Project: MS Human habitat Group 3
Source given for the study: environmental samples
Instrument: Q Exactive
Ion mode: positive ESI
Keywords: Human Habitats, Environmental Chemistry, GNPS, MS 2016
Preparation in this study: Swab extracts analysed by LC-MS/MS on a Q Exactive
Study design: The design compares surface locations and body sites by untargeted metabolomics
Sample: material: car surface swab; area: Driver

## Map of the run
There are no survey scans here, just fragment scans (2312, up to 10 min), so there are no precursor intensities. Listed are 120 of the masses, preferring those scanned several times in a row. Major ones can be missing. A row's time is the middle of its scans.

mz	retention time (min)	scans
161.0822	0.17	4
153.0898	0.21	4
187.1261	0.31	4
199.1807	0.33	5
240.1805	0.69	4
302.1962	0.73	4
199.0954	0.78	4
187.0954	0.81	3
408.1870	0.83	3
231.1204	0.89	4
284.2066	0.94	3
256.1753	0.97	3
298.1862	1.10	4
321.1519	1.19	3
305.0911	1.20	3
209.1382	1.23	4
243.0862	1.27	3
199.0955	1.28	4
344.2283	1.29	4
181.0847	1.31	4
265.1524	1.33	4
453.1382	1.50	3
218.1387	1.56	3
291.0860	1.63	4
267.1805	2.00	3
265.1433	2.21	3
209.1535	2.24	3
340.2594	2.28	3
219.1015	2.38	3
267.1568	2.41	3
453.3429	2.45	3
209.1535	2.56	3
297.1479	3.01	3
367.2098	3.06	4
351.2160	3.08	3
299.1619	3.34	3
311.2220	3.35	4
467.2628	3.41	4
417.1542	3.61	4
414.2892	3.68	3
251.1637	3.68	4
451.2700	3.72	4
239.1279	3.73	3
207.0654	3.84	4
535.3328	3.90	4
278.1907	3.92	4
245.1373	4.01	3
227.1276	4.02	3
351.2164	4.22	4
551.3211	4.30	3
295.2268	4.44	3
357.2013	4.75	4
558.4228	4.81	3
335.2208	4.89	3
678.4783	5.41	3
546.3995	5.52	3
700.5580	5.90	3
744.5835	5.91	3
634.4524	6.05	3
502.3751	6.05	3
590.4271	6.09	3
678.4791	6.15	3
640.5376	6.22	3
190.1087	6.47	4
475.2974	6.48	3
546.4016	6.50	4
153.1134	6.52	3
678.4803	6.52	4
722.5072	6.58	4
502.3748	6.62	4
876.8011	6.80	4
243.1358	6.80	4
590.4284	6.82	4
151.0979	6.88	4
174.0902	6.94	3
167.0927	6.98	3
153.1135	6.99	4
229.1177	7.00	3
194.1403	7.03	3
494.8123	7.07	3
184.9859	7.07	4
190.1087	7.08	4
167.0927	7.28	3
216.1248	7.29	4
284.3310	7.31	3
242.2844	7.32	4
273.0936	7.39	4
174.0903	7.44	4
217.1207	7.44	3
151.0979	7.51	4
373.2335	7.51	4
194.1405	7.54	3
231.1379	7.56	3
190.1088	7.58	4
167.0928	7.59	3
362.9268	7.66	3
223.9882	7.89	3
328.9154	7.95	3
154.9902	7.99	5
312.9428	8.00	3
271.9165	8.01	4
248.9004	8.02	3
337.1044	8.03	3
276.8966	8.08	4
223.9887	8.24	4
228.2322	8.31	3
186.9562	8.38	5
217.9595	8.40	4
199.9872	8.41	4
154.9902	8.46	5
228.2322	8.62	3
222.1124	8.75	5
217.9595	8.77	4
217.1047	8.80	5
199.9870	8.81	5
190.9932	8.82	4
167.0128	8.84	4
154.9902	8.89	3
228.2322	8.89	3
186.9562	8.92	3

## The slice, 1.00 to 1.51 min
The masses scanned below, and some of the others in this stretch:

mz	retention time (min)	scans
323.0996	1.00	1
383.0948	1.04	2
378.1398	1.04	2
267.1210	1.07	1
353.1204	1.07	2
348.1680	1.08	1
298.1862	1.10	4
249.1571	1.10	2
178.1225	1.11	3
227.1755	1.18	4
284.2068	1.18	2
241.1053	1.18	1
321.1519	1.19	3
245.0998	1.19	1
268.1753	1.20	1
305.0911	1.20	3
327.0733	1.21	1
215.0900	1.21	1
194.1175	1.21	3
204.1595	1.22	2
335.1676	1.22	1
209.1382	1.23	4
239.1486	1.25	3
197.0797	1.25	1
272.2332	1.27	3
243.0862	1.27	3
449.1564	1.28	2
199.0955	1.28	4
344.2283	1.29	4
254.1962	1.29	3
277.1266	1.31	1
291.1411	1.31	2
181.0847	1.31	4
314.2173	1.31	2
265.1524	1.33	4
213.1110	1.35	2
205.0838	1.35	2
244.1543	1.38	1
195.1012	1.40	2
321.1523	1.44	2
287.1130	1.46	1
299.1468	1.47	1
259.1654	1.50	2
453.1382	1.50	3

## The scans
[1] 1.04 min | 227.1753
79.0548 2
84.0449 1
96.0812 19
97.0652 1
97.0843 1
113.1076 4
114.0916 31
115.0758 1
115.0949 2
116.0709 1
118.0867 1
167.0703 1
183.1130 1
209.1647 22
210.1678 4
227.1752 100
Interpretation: Composition C12H23N2O2+; not identified further.
Peak assignments:
79.0548: C6H7+
96.0812: C6H10N+
113.1076: C6H13N2+
114.0916: C6H12NO+
209.1647: C12H21N2O+ loss of H2O
227.1752: C12H23N2O2+ precursor

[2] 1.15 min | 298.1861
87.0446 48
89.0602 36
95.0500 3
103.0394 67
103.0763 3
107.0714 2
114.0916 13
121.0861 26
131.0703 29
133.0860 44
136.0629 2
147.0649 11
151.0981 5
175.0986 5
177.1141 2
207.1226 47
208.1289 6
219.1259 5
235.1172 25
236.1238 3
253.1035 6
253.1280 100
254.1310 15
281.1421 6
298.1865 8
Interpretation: Likely formula C12H24O7 ([M+NH4]+, ion C12H28NO7+). Class: Carboxylic acids and derivatives.
Peak assignments:
87.0446: C4H7O2+
89.0602: C4H9O2+
103.0394: C4H7O3+
121.0861: C5H13O3+
131.0703: C6H11O3+
147.0649: C6H11O4+
207.1226: C9H19O5+ loss of C3H9NO2
235.1172: C10H19O6+
253.1280: C10H21O7+ loss of C2H7N
298.1865: C12H28NO7+ precursor
Possible structures for C12H24O7 [M+NH4]+ (probability):
CCOC(=O)COCCOCCOCCOCCO, p=48%
none of these, p=52%

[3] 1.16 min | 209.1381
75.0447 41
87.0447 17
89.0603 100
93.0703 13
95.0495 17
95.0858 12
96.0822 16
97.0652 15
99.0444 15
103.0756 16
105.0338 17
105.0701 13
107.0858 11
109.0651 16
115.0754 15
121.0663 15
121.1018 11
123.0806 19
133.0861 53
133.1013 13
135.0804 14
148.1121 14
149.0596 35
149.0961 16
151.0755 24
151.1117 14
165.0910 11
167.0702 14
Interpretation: Composition C9H21O5+; not identified further.
Peak assignments:
75.0447: C3H7O2+
87.0447: C4H7O2+
89.0603: C4H9O2+
93.0703: C7H9+
95.0495: C6H7O+
95.0858: C7H11+
97.0652: C6H9O+
99.0444: C5H7O2+
103.0756: C5H11O2+
105.0701: C8H9+
107.0858: C8H11+
109.0651: C7H9O+
115.0754: C6H11O2+
123.0806: C8H11O+
Possible structures for C9H20O5 [M+H]+ (probability):
COCCOCCOCCOCCO, p=46%
none of these, p=54%

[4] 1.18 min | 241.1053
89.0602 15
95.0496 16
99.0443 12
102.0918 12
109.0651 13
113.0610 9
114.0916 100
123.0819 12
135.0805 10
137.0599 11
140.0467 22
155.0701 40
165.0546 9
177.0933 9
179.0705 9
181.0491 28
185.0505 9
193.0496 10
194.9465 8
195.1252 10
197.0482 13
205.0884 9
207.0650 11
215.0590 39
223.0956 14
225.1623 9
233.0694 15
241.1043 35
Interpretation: Precursor loses H2O to 223.0956. Low-mass fragments fit 135.0805 C9H11O+, 109.0651 C7H9O+, 102.0918 C5H12NO+, 99.0443 C5H7O2+, 89.0602 C4H9O2+. Often a marker: 89.0602 (polyethylene glycol unit); isomers are possible.

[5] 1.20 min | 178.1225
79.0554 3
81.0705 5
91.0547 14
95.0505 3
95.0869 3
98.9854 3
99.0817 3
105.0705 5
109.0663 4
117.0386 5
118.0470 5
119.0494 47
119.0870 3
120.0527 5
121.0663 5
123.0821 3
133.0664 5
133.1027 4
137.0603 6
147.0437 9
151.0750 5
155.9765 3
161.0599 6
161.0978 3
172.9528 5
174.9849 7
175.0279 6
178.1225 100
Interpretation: Composition C11H16NO+; not identified further.
Peak assignments:
81.0705: C6H9+ loss of C5H7NO
91.0547: C7H7+ loss of C4H9NO
105.0705: C8H9+ loss of C3H7NO
119.0494: C8H7O+ loss of C3H9N
178.1225: C11H16NO+ precursor

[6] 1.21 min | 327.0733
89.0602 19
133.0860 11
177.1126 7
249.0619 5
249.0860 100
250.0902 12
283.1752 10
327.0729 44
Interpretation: Best ion formula, uncertain: C9H22NaO7P2+. Another ion of the same compound would help confirm this.

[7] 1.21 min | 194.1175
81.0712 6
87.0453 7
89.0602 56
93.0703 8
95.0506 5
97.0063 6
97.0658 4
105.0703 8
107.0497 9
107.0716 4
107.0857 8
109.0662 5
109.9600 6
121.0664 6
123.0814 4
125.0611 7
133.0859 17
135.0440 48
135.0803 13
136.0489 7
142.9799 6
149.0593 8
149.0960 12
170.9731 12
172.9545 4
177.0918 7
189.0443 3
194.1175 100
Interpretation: Composition C11H16NO2+; not identified further.
Peak assignments:
93.0703: C7H9+
97.0658: C6H9O+ loss of C5H7NO
105.0703: C8H9+ loss of C3H7NO2
107.0497: C7H7O+ loss of C4H9NO
107.0857: C8H11+ loss of C3H5NO2
123.0814: C8H11O+ loss of C3H5NO
135.0440: C8H7O2+ loss of C3H9N
135.0803: C9H11O+ loss of C2H5NO
149.0593: C9H9O2+ loss of C2H7N
149.0960: C10H13O+ loss of CH3NO
177.0918: C11H13O2+ loss of NH3
194.1175: C11H16NO2+ precursor

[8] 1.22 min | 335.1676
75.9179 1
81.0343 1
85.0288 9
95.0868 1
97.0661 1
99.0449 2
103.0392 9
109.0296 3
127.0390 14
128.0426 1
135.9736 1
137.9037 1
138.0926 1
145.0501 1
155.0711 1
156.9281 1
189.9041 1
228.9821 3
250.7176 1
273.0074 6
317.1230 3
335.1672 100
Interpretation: Likely formula C13H28O8 ([M+Na]+, ion C13H28NaO8+). Class: Glycerolipids. Another ion of the same compound would help confirm this.
Peak assignments:
81.0343: C5H5O+
85.0288: C4H5O2+
99.0449: C5H7O2+
103.0392: C4H7O3+
127.0390: C6H7O3+
145.0501: C6H9O4+
155.0711: C8H11O3+
335.1672: C13H28NaO8+ precursor

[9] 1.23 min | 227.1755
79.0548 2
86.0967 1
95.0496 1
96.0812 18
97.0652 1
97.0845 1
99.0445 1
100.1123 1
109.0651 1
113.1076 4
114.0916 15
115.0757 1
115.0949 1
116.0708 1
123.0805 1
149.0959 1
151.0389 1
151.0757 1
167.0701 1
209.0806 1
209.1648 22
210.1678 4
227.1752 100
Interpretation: Composition C12H23N2O2+; not identified further.
Peak assignments:
79.0548: C6H7+
96.0812: C6H10N+
97.0652: C6H9O+
100.1123: C6H14N+
113.1076: C6H13N2+
114.0916: C6H12NO+
115.0757: C6H11O2+
209.1648: C12H21N2O+ loss of H2O
227.1752: C12H23N2O2+ precursor

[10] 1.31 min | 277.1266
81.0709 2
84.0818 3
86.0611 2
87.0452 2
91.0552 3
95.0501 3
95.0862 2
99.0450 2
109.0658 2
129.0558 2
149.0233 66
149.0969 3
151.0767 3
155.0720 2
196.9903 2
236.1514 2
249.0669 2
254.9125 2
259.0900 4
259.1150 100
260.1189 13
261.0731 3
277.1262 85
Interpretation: Best ion formula, uncertain: C10H22NaO7+. This scan alone may not settle the call.
Peak assignments:
259.1150: C10H20NaO6+ loss of H2O
277.1262: C10H22NaO7+ precursor

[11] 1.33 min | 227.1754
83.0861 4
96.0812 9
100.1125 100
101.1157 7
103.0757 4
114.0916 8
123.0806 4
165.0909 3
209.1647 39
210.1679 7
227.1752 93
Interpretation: Composition C12H23N2O2+; not identified further.
Peak assignments:
83.0861: C6H11+
96.0812: C6H10N+
100.1125: C6H14N+
114.0916: C6H12NO+
123.0806: C8H11O+
209.1647: C12H21N2O+ loss of H2O
227.1752: C12H23N2O2+ precursor

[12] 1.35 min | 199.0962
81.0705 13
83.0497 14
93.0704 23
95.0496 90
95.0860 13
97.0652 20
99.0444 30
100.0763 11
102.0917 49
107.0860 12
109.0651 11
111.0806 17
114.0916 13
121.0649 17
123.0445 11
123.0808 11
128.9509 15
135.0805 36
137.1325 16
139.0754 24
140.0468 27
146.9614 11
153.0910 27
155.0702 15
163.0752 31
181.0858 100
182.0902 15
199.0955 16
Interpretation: Likely formula C10H14O4 ([M+H]+, ion C10H15O4+).
Peak assignments:
81.0705: C6H9+
83.0497: C5H7O+
93.0704: C7H9+
95.0496: C6H7O+
95.0860: C7H11+
97.0652: C6H9O+
99.0444: C5H7O2+
107.0860: C8H11+ loss of C2H4O4
109.0651: C7H9O+ loss of C3H6O3
111.0806: C7H11O+ loss of C3H4O3
121.0649: C8H9O+ loss of C2H6O3
123.0445: C7H7O2+ loss of C3H8O2
123.0808: C8H11O+ loss of C2H4O3
135.0805: C9H11O+ loss of CH2O2 + H2O
139.0754: C8H11O2+ loss of C2H4O2
140.0468: C7H8O3+•
153.0910: C9H13O2+ loss of CH2O2
155.0702: C8H11O3+ loss of C2H4O
163.0752: C10H11O2+ loss of 2 H2O
181.0858: C10H13O3+ loss of H2O
199.0955: C10H15O4+ precursor

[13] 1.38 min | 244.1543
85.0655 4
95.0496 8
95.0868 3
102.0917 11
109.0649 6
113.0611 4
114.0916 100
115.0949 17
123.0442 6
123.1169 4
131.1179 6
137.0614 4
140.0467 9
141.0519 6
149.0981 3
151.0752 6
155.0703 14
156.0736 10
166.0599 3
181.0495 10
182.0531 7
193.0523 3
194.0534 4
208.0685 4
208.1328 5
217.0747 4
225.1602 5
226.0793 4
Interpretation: Composition C12H22NO4+; not identified further.
Peak assignments:
85.0655: C5H9O+
95.0496: C6H7O+
102.0917: C5H12NO+
109.0649: C7H9O+
114.0916: C6H12NO+
123.0442: C7H7O2+
151.0752: C9H11O2+
155.0703: C8H11O3+ loss of C4H11NO
208.1328: C12H18NO2+ loss of 2 H2O

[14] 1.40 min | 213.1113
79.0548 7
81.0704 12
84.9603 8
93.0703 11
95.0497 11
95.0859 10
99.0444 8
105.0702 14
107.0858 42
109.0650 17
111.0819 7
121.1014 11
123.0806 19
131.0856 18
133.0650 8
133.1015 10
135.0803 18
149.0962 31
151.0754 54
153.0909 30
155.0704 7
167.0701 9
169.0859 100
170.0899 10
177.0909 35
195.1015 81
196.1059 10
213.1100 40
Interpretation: Composition C11H17O4+; not identified further.
Peak assignments:
79.0548: C6H7+
81.0704: C6H9+
93.0703: C7H9+
95.0497: C6H7O+
95.0859: C7H11+
99.0444: C5H7O2+
105.0702: C8H9+
107.0858: C8H11+
109.0650: C7H9O+
121.1014: C9H13+ loss of C2H4O4
123.0806: C8H11O+ loss of C3H6O3
131.0856: C10H11+
133.0650: C9H9O+
135.0803: C9H11O+ loss of C2H6O3
149.0962: C10H13O+ loss of CH2O2 + H2O
151.0754: C9H11O2+ loss of C2H6O2
153.0909: C9H13O2+ loss of C2H4O2
155.0704: C8H11O3+ loss of C3H6O
167.0701: C9H11O3+ loss of C2H6O
169.0859: C9H13O3+ loss of C2H4O
177.0909: C11H13O2+ loss of 2 H2O
195.1015: C11H15O3+ loss of H2O
213.1100: C11H17O4+ precursor

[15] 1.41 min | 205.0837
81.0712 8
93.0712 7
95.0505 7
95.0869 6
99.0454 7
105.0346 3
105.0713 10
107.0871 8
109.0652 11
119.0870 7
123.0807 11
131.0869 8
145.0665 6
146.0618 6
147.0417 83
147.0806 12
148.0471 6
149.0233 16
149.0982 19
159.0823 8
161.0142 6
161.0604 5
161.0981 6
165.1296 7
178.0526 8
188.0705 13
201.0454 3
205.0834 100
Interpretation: Likely formula C10H14O3 ([M+Na]+, ion C10H14NaO3+). Another ion of the same compound would help confirm this.
Peak assignments:
109.0652: C7H9O+ loss of C3H5NaO2
123.0807: C8H11O+ loss of C2H3NaO2
147.0417: C7H8NaO2+ loss of C3H6O
147.0806: C10H11O+
205.0834: C10H14NaO3+ precursor

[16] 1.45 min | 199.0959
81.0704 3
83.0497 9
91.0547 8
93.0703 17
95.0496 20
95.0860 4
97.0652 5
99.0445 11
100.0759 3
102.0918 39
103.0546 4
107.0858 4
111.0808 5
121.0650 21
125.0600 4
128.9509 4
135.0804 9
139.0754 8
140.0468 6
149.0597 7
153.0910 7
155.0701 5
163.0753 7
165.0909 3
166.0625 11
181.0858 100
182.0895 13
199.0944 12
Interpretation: Likely formula C10H14O4 ([M+H]+, ion C10H15O4+).
Peak assignments:
83.0497: C5H7O+
91.0547: C7H7+
93.0703: C7H9+
95.0496: C6H7O+
95.0860: C7H11+
97.0652: C6H9O+
99.0445: C5H7O2+
111.0808: C7H11O+ loss of C3H4O3
121.0650: C8H9O+ loss of C2H6O3
135.0804: C9H11O+ loss of CH2O2 + H2O
139.0754: C8H11O2+ loss of C2H4O2
149.0597: C9H9O2+
153.0910: C9H13O2+ loss of CH2O2
155.0701: C8H11O3+ loss of C2H4O
163.0753: C10H11O2+ loss of 2 H2O
166.0625: C9H10O3+•
181.0858: C10H13O3+ loss of H2O
199.0944: C10H15O4+ precursor

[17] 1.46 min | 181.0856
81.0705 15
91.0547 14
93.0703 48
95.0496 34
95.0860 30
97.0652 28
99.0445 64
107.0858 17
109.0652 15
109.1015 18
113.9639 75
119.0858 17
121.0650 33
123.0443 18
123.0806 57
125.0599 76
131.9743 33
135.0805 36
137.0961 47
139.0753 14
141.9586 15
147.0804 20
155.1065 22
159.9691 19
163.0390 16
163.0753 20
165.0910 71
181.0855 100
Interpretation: Appears at about the same time as scan 12, and together they fit one molecule, C10H14O4, as [M+H]+ there and [M+H-H2O]+ here. That would make the ion C10H13O3+.
Peak assignments:
81.0705: C6H9+
91.0547: C7H7+ loss of C3H6O3
93.0703: C7H9+ loss of C3H4O3
95.0496: C6H7O+ loss of C4H6O2
95.0860: C7H11+ loss of C3H2O3
97.0652: C6H9O+ loss of C4H4O2
99.0445: C5H7O2+ loss of C5H6O
107.0858: C8H11+ loss of C2H2O3
109.0652: C7H9O+ loss of C3H4O2
109.1015: C8H13+ loss of C2O3
119.0858: C9H11+ loss of CH2O3
121.0650: C8H9O+ loss of C2H4O2
123.0443: C7H7O2+ loss of C3H6O
123.0806: C8H11O+ loss of C2H2O2
125.0599: C7H9O2+ loss of C3H4O
135.0805: C9H11O+ loss of CH2O2
137.0961: C9H13O+ loss of CO2
139.0753: C8H11O2+ loss of C2H2O
163.0753: C10H11O2+ loss of H2O
181.0855: C10H13O3+ precursor

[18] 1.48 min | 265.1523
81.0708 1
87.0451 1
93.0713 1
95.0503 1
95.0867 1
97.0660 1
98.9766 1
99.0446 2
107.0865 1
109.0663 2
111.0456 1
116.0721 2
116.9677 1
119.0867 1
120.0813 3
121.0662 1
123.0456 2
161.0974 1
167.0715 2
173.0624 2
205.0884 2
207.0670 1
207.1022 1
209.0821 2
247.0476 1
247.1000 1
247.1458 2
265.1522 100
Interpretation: Composition C12H22N2NaO3+; not identified further. Another ion of the same compound would help confirm this.

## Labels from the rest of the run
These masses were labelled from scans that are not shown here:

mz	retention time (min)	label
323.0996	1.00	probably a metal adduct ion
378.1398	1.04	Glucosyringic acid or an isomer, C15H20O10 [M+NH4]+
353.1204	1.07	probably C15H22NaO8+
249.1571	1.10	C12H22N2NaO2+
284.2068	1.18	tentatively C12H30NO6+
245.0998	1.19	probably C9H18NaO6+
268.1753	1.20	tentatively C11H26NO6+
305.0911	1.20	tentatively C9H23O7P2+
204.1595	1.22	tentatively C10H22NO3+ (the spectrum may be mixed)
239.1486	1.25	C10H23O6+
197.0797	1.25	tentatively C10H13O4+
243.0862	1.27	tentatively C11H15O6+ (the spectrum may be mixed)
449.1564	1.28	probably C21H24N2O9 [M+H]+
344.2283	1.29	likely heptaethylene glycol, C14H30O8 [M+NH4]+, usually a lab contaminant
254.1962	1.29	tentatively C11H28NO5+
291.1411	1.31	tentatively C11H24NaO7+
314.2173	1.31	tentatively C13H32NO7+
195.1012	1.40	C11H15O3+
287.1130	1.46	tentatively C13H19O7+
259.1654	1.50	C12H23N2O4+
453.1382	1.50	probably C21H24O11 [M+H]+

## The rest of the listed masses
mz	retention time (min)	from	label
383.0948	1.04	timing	probably [M+Na]+ of the molecule that gives 378.1398 (Glucosyringic acid or an isomer)
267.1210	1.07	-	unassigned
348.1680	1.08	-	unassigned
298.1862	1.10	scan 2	probably C12H24O7 [M+NH4]+
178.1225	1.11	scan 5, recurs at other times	C11H16NO+ (perhaps background, or a peak's tail)
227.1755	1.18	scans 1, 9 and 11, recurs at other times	C12H23N2O2+ (perhaps background, or a peak's tail)
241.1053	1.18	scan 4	unassigned
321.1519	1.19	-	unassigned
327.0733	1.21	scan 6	tentatively C9H22NaO7P2+
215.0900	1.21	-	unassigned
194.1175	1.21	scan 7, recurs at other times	C11H16NO2+ (perhaps background, or a peak's tail)
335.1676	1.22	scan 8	probably C13H28O8 [M+Na]+
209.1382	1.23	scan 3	C9H21O5+
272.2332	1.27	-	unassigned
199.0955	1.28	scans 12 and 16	probably C10H14O4 [M+H]+
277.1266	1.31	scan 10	tentatively C10H22NaO7+
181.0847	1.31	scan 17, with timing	probably [M+H-H2O]+ of the molecule that gives 199.0955 (C10H14O4)
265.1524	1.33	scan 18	probably C12H22N2NaO3+
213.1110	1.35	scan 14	C11H17O4+
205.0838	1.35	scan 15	probably C10H14O3 [M+Na]+
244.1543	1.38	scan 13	C12H22NO4+
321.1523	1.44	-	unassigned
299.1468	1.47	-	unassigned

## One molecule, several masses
- At 1.04 min, 2 masses probably come from one molecule, Glucosyringic acid or an isomer (C15H20O10): 378.1398 [M+NH4]+ and 383.0948 [M+Na]+.
- At 1.28 min, 2 masses probably come from one molecule, C10H14O4: 199.0955 [M+H]+ and 181.0847 [M+H-H2O]+.